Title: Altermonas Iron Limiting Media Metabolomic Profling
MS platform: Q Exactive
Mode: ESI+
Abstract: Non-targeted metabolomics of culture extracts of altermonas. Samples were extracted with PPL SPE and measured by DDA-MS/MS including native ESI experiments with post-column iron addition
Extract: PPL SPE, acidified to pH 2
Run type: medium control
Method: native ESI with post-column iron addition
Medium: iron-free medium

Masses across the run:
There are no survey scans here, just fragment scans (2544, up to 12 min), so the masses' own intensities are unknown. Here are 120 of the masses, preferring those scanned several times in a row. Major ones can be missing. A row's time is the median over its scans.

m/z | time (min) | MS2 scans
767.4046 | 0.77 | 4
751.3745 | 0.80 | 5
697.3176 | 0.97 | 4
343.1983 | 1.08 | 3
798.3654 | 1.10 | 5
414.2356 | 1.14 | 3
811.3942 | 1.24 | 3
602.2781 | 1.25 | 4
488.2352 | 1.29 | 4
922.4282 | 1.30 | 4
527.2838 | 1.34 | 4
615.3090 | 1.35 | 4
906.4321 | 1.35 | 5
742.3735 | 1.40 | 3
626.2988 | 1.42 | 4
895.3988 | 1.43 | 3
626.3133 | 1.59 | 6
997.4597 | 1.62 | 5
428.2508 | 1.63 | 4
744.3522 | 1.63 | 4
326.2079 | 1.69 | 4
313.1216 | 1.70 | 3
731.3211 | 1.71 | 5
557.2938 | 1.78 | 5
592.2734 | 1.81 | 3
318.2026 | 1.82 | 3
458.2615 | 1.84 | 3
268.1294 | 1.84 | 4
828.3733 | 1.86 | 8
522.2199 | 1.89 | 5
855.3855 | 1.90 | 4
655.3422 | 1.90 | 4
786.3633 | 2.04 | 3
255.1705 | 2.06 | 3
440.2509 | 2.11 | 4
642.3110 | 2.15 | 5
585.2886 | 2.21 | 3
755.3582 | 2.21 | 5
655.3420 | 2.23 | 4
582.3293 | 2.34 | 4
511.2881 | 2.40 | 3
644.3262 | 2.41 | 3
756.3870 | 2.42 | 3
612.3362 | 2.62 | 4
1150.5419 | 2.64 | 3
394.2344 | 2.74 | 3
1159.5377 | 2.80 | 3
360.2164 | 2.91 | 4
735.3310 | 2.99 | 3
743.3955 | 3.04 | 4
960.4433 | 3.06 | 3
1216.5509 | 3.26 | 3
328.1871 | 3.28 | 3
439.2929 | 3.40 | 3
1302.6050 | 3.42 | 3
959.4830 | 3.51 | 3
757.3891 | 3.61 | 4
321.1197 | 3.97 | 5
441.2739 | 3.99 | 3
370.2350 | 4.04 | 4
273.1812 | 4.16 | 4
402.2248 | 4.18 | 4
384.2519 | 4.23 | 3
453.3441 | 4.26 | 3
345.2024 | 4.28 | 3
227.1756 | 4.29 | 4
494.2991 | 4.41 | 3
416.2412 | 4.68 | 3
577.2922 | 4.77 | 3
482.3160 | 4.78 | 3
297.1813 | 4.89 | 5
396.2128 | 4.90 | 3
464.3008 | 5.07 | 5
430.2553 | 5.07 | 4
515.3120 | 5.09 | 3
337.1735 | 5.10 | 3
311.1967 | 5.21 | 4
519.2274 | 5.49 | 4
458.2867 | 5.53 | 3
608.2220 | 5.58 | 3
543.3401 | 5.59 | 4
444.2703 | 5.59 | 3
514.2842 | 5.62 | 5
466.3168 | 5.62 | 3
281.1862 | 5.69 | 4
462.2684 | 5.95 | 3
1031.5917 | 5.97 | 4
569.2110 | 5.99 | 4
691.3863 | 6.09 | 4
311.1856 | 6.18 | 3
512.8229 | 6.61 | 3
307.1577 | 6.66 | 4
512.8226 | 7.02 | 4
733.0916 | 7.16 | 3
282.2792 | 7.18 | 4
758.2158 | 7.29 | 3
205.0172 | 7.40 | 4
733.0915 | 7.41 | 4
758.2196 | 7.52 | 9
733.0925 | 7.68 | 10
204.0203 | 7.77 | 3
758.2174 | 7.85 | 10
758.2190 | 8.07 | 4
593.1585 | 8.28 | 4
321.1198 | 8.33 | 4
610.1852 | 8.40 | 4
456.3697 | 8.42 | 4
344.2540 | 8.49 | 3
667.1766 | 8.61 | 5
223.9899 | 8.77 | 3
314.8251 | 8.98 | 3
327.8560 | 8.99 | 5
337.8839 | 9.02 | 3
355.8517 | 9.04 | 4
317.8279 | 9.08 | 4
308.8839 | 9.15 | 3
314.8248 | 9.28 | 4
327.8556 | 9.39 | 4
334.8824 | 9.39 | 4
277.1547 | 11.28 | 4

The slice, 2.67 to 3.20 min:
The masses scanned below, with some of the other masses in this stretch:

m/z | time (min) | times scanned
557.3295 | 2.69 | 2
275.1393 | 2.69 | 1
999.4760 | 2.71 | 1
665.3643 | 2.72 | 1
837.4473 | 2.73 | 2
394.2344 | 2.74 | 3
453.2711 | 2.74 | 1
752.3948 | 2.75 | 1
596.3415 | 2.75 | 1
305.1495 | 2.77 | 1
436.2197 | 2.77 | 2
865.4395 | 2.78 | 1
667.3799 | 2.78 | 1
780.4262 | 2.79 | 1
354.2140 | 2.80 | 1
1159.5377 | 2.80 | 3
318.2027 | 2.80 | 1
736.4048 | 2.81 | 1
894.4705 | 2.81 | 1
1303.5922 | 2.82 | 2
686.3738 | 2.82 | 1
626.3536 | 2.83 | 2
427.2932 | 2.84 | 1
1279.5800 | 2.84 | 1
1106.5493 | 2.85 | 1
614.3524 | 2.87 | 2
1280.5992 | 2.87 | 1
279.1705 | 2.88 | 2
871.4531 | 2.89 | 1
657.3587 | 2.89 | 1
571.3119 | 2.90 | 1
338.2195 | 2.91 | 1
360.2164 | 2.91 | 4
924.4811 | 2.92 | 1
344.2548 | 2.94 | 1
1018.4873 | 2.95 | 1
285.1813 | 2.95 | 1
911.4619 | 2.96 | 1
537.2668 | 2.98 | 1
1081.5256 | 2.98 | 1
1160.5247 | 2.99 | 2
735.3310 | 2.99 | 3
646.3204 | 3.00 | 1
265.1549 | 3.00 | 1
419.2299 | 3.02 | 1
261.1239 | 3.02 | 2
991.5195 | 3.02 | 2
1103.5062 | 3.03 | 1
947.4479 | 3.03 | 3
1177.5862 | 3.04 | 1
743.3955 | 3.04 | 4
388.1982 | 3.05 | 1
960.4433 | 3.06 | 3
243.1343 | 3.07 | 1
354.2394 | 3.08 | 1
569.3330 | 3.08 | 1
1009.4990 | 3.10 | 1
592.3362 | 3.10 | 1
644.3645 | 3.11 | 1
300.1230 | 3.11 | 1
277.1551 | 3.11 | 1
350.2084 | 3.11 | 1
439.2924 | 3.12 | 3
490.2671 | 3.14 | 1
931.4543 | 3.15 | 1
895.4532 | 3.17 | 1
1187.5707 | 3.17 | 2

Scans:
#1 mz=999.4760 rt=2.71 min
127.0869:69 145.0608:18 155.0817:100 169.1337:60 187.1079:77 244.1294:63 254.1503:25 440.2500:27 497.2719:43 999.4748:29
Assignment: By mass alone: 155.0817 C7H11N2O2+, 145.0608 C5H9N2O3+, 127.0869 C6H11N2O+. No confident formula. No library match.

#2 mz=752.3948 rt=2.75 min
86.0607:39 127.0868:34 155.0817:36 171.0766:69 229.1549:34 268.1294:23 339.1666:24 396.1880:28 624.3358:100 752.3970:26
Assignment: By mass alone: 171.0766 C7H11N2O3+, 155.0817 C7H11N2O2+, 127.0868 C6H11N2O+, 86.0607 C4H8NO+. No confident formula. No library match.

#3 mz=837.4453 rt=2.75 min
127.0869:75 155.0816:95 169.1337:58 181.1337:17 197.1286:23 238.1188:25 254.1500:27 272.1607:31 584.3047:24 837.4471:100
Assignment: By mass alone: 155.0816 C7H11N2O2+, 127.0869 C6H11N2O+. No confident formula. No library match.

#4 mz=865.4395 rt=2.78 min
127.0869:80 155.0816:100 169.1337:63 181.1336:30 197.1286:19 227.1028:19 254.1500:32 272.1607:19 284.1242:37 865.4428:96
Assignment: Ion formula probably C38H61N10O13+.
Annotated peaks:
- m/z 865.4428 C38H61N10O13+ (precursor)
- m/z 284.1242 C12H18N3O5+
- m/z 272.1607 C12H22N3O4+
- m/z 254.1500 C12H20N3O3+
- m/z 227.1028 C10H15N2O4+
- m/z 197.1286 C10H17N2O2+
- m/z 181.1336 C10H17N2O+
- m/z 169.1337 C9H17N2O+
- m/z 155.0816 C7H11N2O2+
- m/z 127.0869 C6H11N2O+

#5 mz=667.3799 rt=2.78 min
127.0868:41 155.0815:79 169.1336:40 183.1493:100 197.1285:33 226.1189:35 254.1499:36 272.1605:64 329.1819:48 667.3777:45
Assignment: C30H51N8O9+; most likely C30H50N8O9 as [M+H]+. No structure assigned. Class: Polypeptides.
Annotated peaks:
- m/z 667.3777 C30H51N8O9+ (precursor)
- m/z 272.1605 C12H22N3O4+
- m/z 254.1499 C12H20N3O3+
- m/z 226.1189 C10H16N3O3+
- m/z 197.1285 C10H17N2O2+
- m/z 183.1493 C10H19N2O+
- m/z 169.1336 C9H17N2O+
- m/z 155.0815 C7H11N2O2+
- m/z 127.0868 C6H11N2O+

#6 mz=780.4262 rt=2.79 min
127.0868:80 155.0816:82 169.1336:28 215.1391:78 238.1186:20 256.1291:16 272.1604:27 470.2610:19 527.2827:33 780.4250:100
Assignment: C35H58N9O11+; most likely C35H57N9O11 as [M+H]+. No structure assigned.
Chance of each structure for C35H57N9O11 [M+H]+:
- CC(C)C(NC(=O)C1CCCN1C(=O)CNC(=O)C(NC(=O)C1CCCN1C(=O)CNC(=O)C(NC(=O)C1CCCN1C(=O)CN)C(C)C)C(C)O)C(=O)O (in silico), p=0.21
- something else, p=0.79
Annotated peaks:
- m/z 780.4250 C35H58N9O11+ (precursor)
- m/z 527.2827 C23H39N6O8+
- m/z 272.1604 C12H22N3O4+
- m/z 256.1291 C11H18N3O4+
- m/z 238.1186 C11H16N3O3+
- m/z 215.1391 C10H19N2O3+
- m/z 169.1336 C9H17N2O+
- m/z 155.0816 C7H11N2O2+
- m/z 127.0868 C6H11N2O+

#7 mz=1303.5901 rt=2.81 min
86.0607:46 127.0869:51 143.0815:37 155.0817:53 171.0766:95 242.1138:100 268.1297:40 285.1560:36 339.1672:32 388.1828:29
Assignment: By mass alone: 171.0766 C7H11N2O3+, 155.0817 C7H11N2O2+, 143.0815 C6H11N2O2+, 127.0869 C6H11N2O+, 86.0607 C4H8NO+. No confident formula. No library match.

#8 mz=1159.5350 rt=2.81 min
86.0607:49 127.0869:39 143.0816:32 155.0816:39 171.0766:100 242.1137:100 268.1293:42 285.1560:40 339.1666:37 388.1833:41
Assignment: Ion formula probably C50H75N14O18+.
Annotated peaks:
- m/z 268.1293 C12H18N3O4+
- m/z 242.1137 C10H16N3O4+
- m/z 171.0766 C7H11N2O3+
- m/z 155.0816 C7H11N2O2+
- m/z 143.0816 C6H11N2O2+
- m/z 127.0869 C6H11N2O+
- m/z 86.0607 C4H8NO+

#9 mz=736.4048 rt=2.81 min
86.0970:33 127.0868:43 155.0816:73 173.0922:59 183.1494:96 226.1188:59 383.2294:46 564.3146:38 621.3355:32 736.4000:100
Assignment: By mass alone: 173.0922 C7H13N2O3+, 155.0816 C7H11N2O2+, 127.0868 C6H11N2O+, 86.0970 C5H12N+. Often a marker: 86.0970 (leucine or isoleucine immonium); isomers are possible. Tentative formulas, best first: C34H62N3O12S+ 0.13. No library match.

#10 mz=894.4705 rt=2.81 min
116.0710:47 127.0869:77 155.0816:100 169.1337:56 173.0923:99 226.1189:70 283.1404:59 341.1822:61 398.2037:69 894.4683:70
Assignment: By mass alone: 173.0923 C7H13N2O3+, 155.0816 C7H11N2O2+, 127.0869 C6H11N2O+, 116.0710 C5H10NO2+. No confident formula. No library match.

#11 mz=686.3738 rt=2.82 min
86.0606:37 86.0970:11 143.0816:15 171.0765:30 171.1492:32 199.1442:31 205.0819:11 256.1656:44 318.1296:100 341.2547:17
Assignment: C30H52N7O11+; most likely C30H51N7O11 as [M+H]+. No structure assigned.
Annotated peaks:
- m/z 341.2547 C17H33N4O3+
- m/z 256.1656 C12H22N3O3+
- m/z 205.0819 C7H13N2O5+
- m/z 199.1442 C10H19N2O2+
- m/z 171.1492 C9H19N2O+
- m/z 171.0765 C7H11N2O3+
- m/z 143.0816 C6H11N2O2+
- m/z 86.0970 C5H12N+
- m/z 86.0606 C4H8NO+

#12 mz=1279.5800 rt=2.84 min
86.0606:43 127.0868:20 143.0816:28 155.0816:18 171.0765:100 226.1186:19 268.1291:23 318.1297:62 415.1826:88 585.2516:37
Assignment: By mass alone: 171.0765 C7H11N2O3+, 143.0816 C6H11N2O2+, 127.0868 C6H11N2O+, 86.0606 C4H8NO+. No confident formula. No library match.

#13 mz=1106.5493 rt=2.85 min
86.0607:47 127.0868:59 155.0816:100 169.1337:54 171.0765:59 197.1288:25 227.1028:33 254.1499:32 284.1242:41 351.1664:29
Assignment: By mass alone: 171.0765 C7H11N2O3+, 169.1337 C9H17N2O+, 155.0816 C7H11N2O2+, 127.0868 C6H11N2O+, 86.0607 C4H8NO+. No confident formula. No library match.

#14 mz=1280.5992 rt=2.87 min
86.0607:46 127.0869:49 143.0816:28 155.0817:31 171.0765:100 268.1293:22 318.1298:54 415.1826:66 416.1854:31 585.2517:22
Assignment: By mass alone: 171.0765 C7H11N2O3+, 155.0817 C7H11N2O2+, 143.0816 C6H11N2O2+, 127.0869 C6H11N2O+, 86.0607 C4H8NO+. No confident formula. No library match.

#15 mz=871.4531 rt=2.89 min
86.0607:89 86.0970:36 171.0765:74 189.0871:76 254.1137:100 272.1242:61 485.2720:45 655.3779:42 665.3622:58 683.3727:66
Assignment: By mass alone: 171.0765 C7H11N2O3+, 86.0970 C5H12N+, 86.0607 C4H8NO+. Often a marker: 86.0970 (leucine or isoleucine immonium); isomers are possible. No confident formula. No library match.

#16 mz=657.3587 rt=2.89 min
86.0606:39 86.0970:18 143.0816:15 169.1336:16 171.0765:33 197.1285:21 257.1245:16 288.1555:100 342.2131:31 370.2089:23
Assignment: C28H49N8O10+; most likely C28H48N8O10 as [M+H]+. No structure assigned.
Annotated peaks:
- m/z 288.1555 C12H22N3O5+
- m/z 197.1285 C10H17N2O2+
- m/z 171.0765 C7H11N2O3+
- m/z 169.1336 C9H17N2O+
- m/z 143.0816 C6H11N2O2+
- m/z 86.0970 C5H12N+
- m/z 86.0606 C4H8NO+

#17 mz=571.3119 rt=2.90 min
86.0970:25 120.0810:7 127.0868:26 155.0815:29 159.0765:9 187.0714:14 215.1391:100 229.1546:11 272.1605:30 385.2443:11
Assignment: C25H43N6O9+; most likely C25H42N6O9 as [M+H]+. No structure assigned.
Annotated peaks:
- m/z 272.1605 C12H22N3O4+
- m/z 229.1546 C11H21N2O3+
- m/z 215.1391 C10H19N2O3+
- m/z 187.0714 C7H11N2O4+
- m/z 159.0765 C6H11N2O3+
- m/z 155.0815 C7H11N2O2+
- m/z 127.0868 C6H11N2O+
- m/z 120.0810 C8H10N+
- m/z 86.0970 C5H12N+

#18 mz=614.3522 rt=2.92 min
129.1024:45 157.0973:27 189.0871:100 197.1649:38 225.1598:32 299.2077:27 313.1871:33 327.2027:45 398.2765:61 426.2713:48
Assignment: C27H48N7O9+; most likely C27H47N7O9 as [M+H]+. No structure assigned.
Annotated peaks:
- m/z 299.2077 C14H27N4O3+
- m/z 225.1598 C12H21N2O2+
- m/z 197.1649 C11H21N2O+
- m/z 189.0871 C7H13N2O4+
- m/z 157.0973 C7H13N2O2+
- m/z 129.1024 C6H13N2O+

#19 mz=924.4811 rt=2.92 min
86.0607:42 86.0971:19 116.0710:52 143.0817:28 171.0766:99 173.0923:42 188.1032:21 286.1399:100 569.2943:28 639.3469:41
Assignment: By mass alone: 173.0923 C7H13N2O3+, 171.0766 C7H11N2O3+, 143.0817 C6H11N2O2+, 116.0710 C5H10NO2+, 86.0971 C5H12N+, 86.0607 C4H8NO+. Often a marker: 86.0971 (leucine or isoleucine immonium); isomers are possible. No confident formula. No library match.

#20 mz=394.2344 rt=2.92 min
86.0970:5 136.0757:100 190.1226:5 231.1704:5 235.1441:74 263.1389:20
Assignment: C20H32N3O5+; most likely C20H31N3O5 as [M+H]+. No structure assigned.
Chance of each structure for C20H31N3O5 [M+H]+:
- Tyr-Val-Leu, CC(C)CC(NC(=O)C(NC(=O)C(N)Cc1ccc(O)cc1)C(C)C)C(=O)O, p=0.11
- Tyr-Val-Ile, CCC(C)C(NC(=O)C(NC(=O)C(N)Cc1ccc(O)cc1)C(C)C)C(=O)O, p=0.07
- something else, p=0.82
Annotated peaks:
- m/z 263.1389 C14H19N2O3+
- m/z 235.1441 C13H19N2O2+
- m/z 231.1704 C11H23N2O3+
- m/z 190.1226 C12H16NO+
- m/z 136.0757 C8H10NO+
- m/z 86.0970 C5H12N+

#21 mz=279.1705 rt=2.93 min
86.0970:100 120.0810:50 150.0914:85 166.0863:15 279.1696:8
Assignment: [M+H]+ of C15H22N2O3; probably H-Leu-Phe-OH, CC(C)CC(N)C(=O)NC(Cc1ccccc1)C(=O)O or a near isomer. Class: Carboxylic acids and derivatives.
Chance of each structure for C15H22N2O3 [M+H]+:
- H-Leu-Phe-OH, CC(C)CC(N)C(=O)NC(Cc1ccccc1)C(=O)O, p=0.25
- H-Ile-Phe, CCC(C)C(N)C(=O)NC(Cc1ccccc1)C(=O)O, p=0.06
- something else, p=0.69
Annotated peaks:
- m/z 279.1696 C15H23N2O3+ (precursor)
- m/z 166.0863 C9H12NO2+
- m/z 150.0914 C9H12NO+
- m/z 120.0810 C8H10N+
- m/z 86.0970 C5H12N+

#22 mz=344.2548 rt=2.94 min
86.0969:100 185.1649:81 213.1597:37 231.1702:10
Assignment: [M+H]+ of C17H33N3O4; a weak lead is Val-Leu-Ile, CCC(C)C(NC(=O)C(CC(C)C)NC(=O)C(N)C(C)C)C(=O)O or something close to it. Class: Polypeptides.
Annotated peaks:
- m/z 231.1702 C11H23N2O3+
- m/z 213.1597 C11H21N2O2+
- m/z 185.1649 C10H21N2O+
- m/z 86.0969 C5H12N+

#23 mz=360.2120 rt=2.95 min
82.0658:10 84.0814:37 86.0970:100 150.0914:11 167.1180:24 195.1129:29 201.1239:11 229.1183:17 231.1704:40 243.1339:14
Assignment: Ion formula probably C16H30N3O6+.
Chance of each structure for C16H29N3O6 [M+H]+:
- CC(=O)NC(CO)C(=O)NC(CC(C)C)C(=O)NC(C(=O)O)C(C)C, p=0.14
- CCCC(NC(=O)C(CC(C)C)NC(=O)CCC(N)C(=O)O)C(=O)O, p=0.09
- Leu-Asp-Leu, CC(C)CC(N)C(=O)NC(CC(=O)O)C(=O)NC(CC(C)C)C(=O)O, p=0.05
- Leu-Glu-Val, CC(C)CC(N)C(=O)NC(CCC(=O)O)C(=O)NC(C(=O)O)C(C)C, p=0.05
- something else, p=0.67
Annotated peaks:
- m/z 243.1339 C11H19N2O4+
- m/z 231.1704 C11H23N2O3+
- m/z 229.1183 C10H17N2O4+
- m/z 201.1239 C9H17N2O3+
- m/z 195.1129 C10H15N2O2+
- m/z 167.1180 C9H15N2O+
- m/z 150.0914 C9H12NO+
- m/z 86.0970 C5H12N+
- m/z 84.0814 C5H10N+
- m/z 82.0658 C5H8N+

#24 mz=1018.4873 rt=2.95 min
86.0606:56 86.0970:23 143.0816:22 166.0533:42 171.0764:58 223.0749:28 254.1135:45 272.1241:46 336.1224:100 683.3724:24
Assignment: By mass alone: 171.0764 C7H11N2O3+, 143.0816 C6H11N2O2+, 86.0970 C5H12N+, 86.0606 C4H8NO+. Often a marker: 86.0970 (leucine or isoleucine immonium); isomers are possible. No confident formula. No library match.

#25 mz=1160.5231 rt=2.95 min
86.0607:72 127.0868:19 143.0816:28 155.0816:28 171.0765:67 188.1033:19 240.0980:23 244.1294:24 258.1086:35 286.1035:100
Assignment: By mass alone: 171.0765 C7H11N2O3+, 155.0816 C7H11N2O2+, 143.0816 C6H11N2O2+, 127.0868 C6H11N2O+, 86.0607 C4H8NO+. No confident formula. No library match.

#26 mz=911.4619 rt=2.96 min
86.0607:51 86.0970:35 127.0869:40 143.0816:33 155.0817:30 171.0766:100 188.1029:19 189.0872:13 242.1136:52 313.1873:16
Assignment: By mass alone: 171.0766 C7H11N2O3+, 155.0817 C7H11N2O2+, 143.0816 C6H11N2O2+, 127.0869 C6H11N2O+, 86.0970 C5H12N+, 86.0607 C4H8NO+. Often a marker: 86.0970 (leucine or isoleucine immonium); isomers are possible. No confident formula. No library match.

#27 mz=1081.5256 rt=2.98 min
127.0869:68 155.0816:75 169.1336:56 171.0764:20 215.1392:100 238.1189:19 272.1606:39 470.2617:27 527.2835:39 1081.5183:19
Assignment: By mass alone: 171.0764 C7H11N2O3+, 155.0816 C7H11N2O2+, 127.0869 C6H11N2O+. No confident formula. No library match.

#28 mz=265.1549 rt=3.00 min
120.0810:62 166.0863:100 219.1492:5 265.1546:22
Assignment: [M+H]+ of C14H20N2O3; a weak lead is 2-(5-aminopentanoylamino)-3-phenylpropanoic acid, NCCCCC(=O)NC(Cc1ccccc1)C(=O)O or something close to it. Class: Carboxylic acids and derivatives.
Chance of each structure for C14H20N2O3 [M+H]+:
- 2-(5-aminopentanoylamino)-3-phenylpropanoic acid, NCCCCC(=O)NC(Cc1ccccc1)C(=O)O, p=0.12
- 2-(4-aminopentanoylamino)-3-phenylpropanoic acid, CC(N)CCC(=O)NC(Cc1ccccc1)C(=O)O, p=0.11
- 2-[(4-amino-2-methylbutanoyl)amino]-3-phenylpropanoic acid, CC(CCN)C(=O)NC(Cc1ccccc1)C(=O)O, p=0.04
- something else, p=0.73
Annotated peaks:
- m/z 265.1546 C14H21N2O3+ (precursor)
- m/z 219.1492 C13H19N2O+ (CH2O2 lost)
- m/z 166.0863 C9H12NO2+ (C5H9NO lost)
- m/z 120.0810 C8H10N+

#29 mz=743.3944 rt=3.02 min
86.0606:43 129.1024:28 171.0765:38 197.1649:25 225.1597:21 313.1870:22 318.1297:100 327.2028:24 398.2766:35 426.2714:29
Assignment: Ion formula probably C32H55N8O12+.
Annotated peaks:
- m/z 225.1597 C12H21N2O2+
- m/z 197.1649 C11H21N2O+
- m/z 171.0765 C7H11N2O3+
- m/z 129.1024 C6H13N2O+
- m/z 86.0606 C4H8NO+

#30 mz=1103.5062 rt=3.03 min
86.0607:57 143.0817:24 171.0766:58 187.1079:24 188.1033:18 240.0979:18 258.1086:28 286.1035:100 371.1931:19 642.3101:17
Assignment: By mass alone: 171.0766 C7H11N2O3+, 143.0817 C6H11N2O2+, 86.0607 C4H8NO+. No confident formula. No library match.

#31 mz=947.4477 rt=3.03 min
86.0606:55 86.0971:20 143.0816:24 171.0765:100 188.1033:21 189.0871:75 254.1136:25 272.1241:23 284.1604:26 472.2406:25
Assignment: [M+H]+ of C42H62N10O15; a weak lead is CC(C)CC(NC(=O)CNC(=O)C1CC(O)CN1C(=O)C(NC(=O)CNC(=O)C1CC(O)CN1C(=O)C(Cc1ccccc1)NC(=O)CN)C(C)O)C(=O)N1CC(O)CC1C(=O)NCC(=O)O or something close to it. Class: Carboxylic acids and derivatives.
Chance of each structure for C42H62N10O15 [M+H]+:
- CC(C)CC(NC(=O)CNC(=O)C1CC(O)CN1C(=O)C(NC(=O)CNC(=O)C1CC(O)CN1C(=O)C(Cc1ccccc1)NC(=O)CN)C(C)O)C(=O)N1CC(O)CC1C(=O)NCC(=O)O, p=0.39
- something else, p=0.61
Annotated peaks:
- m/z 284.1604 C13H22N3O4+
- m/z 272.1241 C11H18N3O5+
- m/z 254.1136 C11H16N3O4+
- m/z 189.0871 C7H13N2O4+
- m/z 188.1033 C7H14N3O3+
- m/z 171.0765 C7H11N2O3+
- m/z 143.0816 C6H11N2O2+
- m/z 86.0971 C5H12N+
- m/z 86.0606 C4H8NO+

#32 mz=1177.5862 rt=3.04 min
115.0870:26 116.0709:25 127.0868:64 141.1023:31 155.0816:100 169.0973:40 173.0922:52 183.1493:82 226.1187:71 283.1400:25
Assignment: By mass alone: 173.0922 C7H13N2O3+, 155.0816 C7H11N2O2+, 141.1023 C7H13N2O+, 127.0868 C6H11N2O+, 116.0709 C5H10NO2+, 115.0870 C5H11N2O+. No confident formula. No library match.

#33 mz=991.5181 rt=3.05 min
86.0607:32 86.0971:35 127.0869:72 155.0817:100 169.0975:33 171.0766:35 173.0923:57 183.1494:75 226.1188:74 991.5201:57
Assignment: By mass alone: 173.0923 C7H13N2O3+, 171.0766 C7H11N2O3+, 169.0975 C8H13N2O2+, 155.0817 C7H11N2O2+, 127.0869 C6H11N2O+, 86.0971 C5H12N+, 86.0607 C4H8NO+. Often a marker: 86.0971 (leucine or isoleucine immonium); isomers are possible. No confident formula. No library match.

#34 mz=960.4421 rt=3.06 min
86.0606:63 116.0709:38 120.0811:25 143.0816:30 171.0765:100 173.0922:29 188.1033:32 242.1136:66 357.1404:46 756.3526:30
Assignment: By mass alone: 173.0922 C7H13N2O3+, 171.0765 C7H11N2O3+, 143.0816 C6H11N2O2+, 120.0811 C8H10N+, 116.0709 C5H10NO2+, 86.0606 C4H8NO+. Often a marker: 120.0811 (phenylalanine immonium); isomers are possible. No confident formula. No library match.

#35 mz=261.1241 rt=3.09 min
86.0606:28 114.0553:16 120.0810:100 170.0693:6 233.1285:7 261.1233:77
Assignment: [M+H]+ of C14H16N2O3; probably cyclo(-L-Phe-D-6-Hyp), O=C1C(Cc2ccccc2)N=C(O)C2(O)CCCN12 or a near isomer. Class: Carboxylic acids and derivatives.
Annotated peaks:
- m/z 261.1233 C14H17N2O3+ (precursor)
- m/z 233.1285 C13H17N2O2+ (CO lost)
- m/z 120.0810 C8H10N+
- m/z 114.0553 C5H8NO2+
- m/z 86.0606 C4H8NO+

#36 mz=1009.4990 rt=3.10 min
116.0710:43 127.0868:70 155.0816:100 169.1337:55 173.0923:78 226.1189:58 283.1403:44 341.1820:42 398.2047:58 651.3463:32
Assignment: By mass alone: 173.0923 C7H13N2O3+, 155.0816 C7H11N2O2+, 127.0868 C6H11N2O+, 116.0710 C5H10NO2+. No confident formula. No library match.

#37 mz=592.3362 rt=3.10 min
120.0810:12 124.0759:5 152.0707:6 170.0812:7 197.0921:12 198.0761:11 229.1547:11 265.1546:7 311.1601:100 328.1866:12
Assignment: By mass alone: 124.0759 C7H10NO+, 120.0810 C8H10N+. No confident formula. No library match.

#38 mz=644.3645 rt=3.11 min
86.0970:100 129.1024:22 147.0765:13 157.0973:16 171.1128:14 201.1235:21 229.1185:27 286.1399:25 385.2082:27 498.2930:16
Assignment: C28H50N7O10+; most likely C28H49N7O10 as [M+H]+. No structure assigned.
Annotated peaks:
- m/z 498.2930 C23H40N5O7+
- m/z 286.1399 C12H20N3O5+
- m/z 229.1185 C10H17N2O4+
- m/z 201.1235 C9H17N2O3+
- m/z 171.1128 C8H15N2O2+
- m/z 157.0973 C7H13N2O2+
- m/z 147.0765 C5H11N2O3+
- m/z 129.1024 C6H13N2O+
- m/z 86.0970 C5H12N+

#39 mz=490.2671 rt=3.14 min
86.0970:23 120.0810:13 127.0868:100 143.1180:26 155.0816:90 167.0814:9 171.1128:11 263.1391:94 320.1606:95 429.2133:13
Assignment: C24H36N5O6+; most likely C24H35N5O6 as [M+H]+. No structure assigned. Class: Polypeptides.
Chance of each structure for C24H35N5O6 [M+H]+:
- CC(N)C(=O)NC(C(=O)NCC(=O)N1CCCC1C(=O)NC(Cc1ccccc1)C(=O)O)C(C)C (in silico), p=0.18
- something else, p=0.82
Annotated peaks:
- m/z 429.2133 C22H29N4O5+ (C2H7NO lost)
- m/z 320.1606 C16H22N3O4+
- m/z 263.1391 C14H19N2O3+
- m/z 171.1128 C8H15N2O2+
- m/z 167.0814 C8H11N2O2+
- m/z 155.0816 C7H11N2O2+
- m/z 143.1180 C7H15N2O+
- m/z 127.0868 C6H11N2O+
- m/z 120.0810 C8H10N+
- m/z 86.0970 C5H12N+

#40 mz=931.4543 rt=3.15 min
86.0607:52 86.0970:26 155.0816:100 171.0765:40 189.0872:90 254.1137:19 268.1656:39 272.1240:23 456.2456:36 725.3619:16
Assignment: By mass alone: 171.0765 C7H11N2O3+, 155.0816 C7H11N2O2+, 86.0970 C5H12N+, 86.0607 C4H8NO+. Often a marker: 86.0970 (leucine or isoleucine immonium); isomers are possible. No confident formula. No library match.

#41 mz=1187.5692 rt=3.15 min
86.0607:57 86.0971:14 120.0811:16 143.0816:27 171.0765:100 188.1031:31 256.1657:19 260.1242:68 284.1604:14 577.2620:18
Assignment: By mass alone: 171.0765 C7H11N2O3+, 143.0816 C6H11N2O2+, 120.0811 C8H10N+, 86.0971 C5H12N+, 86.0607 C4H8NO+. Often a marker: 120.0811 (phenylalanine immonium); isomers are possible. No confident formula. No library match.

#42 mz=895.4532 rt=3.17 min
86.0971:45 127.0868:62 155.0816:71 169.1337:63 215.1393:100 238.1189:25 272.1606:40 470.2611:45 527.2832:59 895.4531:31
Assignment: By mass alone: 155.0816 C7H11N2O2+, 127.0868 C6H11N2O+, 86.0971 C5H12N+. Often a marker: 86.0971 (leucine or isoleucine immonium); isomers are possible. No confident formula. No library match.

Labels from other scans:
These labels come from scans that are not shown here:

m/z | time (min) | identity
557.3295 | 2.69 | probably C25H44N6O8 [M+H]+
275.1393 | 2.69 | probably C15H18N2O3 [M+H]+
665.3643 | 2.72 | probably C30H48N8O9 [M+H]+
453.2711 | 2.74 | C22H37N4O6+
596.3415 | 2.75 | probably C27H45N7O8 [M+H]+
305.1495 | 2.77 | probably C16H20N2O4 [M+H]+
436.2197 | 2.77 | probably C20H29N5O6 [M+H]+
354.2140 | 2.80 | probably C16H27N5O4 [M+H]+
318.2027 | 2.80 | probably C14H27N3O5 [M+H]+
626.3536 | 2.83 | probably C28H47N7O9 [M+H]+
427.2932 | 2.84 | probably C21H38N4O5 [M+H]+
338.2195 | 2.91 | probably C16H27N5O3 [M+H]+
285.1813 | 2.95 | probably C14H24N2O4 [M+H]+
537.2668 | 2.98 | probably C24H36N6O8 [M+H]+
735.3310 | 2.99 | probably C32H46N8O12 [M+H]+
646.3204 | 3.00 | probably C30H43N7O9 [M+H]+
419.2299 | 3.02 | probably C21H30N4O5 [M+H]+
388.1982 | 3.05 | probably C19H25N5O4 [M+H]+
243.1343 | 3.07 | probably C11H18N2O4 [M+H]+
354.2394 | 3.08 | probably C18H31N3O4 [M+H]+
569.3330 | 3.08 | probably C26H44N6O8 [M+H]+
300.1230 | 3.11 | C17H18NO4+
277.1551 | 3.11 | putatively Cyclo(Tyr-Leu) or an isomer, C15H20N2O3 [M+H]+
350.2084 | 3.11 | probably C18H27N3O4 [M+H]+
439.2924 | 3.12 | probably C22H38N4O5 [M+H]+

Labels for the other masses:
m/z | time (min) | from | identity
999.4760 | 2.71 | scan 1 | no label
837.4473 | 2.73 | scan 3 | no label
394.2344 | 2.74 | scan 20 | probably C20H31N3O5 [M+H]+
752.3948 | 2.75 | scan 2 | no label
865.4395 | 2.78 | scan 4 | tentatively C38H61N10O13+
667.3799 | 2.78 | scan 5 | probably C30H50N8O9 [M+H]+
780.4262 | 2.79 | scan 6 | probably C35H57N9O11 [M+H]+
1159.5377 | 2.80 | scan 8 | tentatively C50H75N14O18+
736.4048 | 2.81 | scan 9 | no label
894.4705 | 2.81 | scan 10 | no label
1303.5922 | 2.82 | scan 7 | no label
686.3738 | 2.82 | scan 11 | probably C30H51N7O11 [M+H]+
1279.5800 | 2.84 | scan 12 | no label
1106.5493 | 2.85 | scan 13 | no label
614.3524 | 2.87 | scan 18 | probably C27H47N7O9 [M+H]+
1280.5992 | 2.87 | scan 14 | no label
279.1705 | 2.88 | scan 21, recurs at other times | likely H-Leu-Phe-OH or an isomer, C15H22N2O3 [M+H]+ (perhaps background, or a peak's tail)
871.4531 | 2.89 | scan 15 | no label
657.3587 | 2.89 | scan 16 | probably C28H48N8O10 [M+H]+
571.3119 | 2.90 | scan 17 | probably C25H42N6O9 [M+H]+
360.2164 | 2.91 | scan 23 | tentatively C16H30N3O6+
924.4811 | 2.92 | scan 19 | no label
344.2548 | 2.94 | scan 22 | tentatively Val-Leu-Ile or an isomer, C17H33N3O4 [M+H]+
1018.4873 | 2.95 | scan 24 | no label
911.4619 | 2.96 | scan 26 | no label
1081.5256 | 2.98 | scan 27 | no label
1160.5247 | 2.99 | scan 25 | no label
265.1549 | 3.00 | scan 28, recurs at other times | tentatively 2-(5-aminopentanoylamino)-3-phenylpropanoic acid or an isomer, C14H20N2O3 [M+H]+ (perhaps background, or a peak's tail)
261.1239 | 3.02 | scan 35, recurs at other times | likely cyclo(-L-Phe-D-6-Hyp) or an isomer, C14H16N2O3 [M+H]+ (perhaps background, or a peak's tail)
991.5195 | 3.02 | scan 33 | no label
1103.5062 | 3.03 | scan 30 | no label
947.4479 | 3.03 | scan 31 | tentatively CC(C)CC(NC(=O)CNC(=O)C1CC(O)CN1C(=O)C(NC(=O)CNC(=O)C1CC(O)CN1C(=O)C(Cc1ccccc1)NC(=O)CN)C(C)O)C(=O)N1CC(O)CC1C(=O)NCC(=O)O or an isomer, C42H62N10O15 [M+H]+
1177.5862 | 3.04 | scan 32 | no label
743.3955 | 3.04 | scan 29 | tentatively C32H55N8O12+
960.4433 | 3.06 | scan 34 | no label
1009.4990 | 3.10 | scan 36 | no label
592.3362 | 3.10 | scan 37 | no label
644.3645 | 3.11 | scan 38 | probably C28H49N7O10 [M+H]+
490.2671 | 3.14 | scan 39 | probably C24H35N5O6 [M+H]+
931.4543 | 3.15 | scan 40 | no label
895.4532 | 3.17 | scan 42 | no label
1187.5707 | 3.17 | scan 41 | no label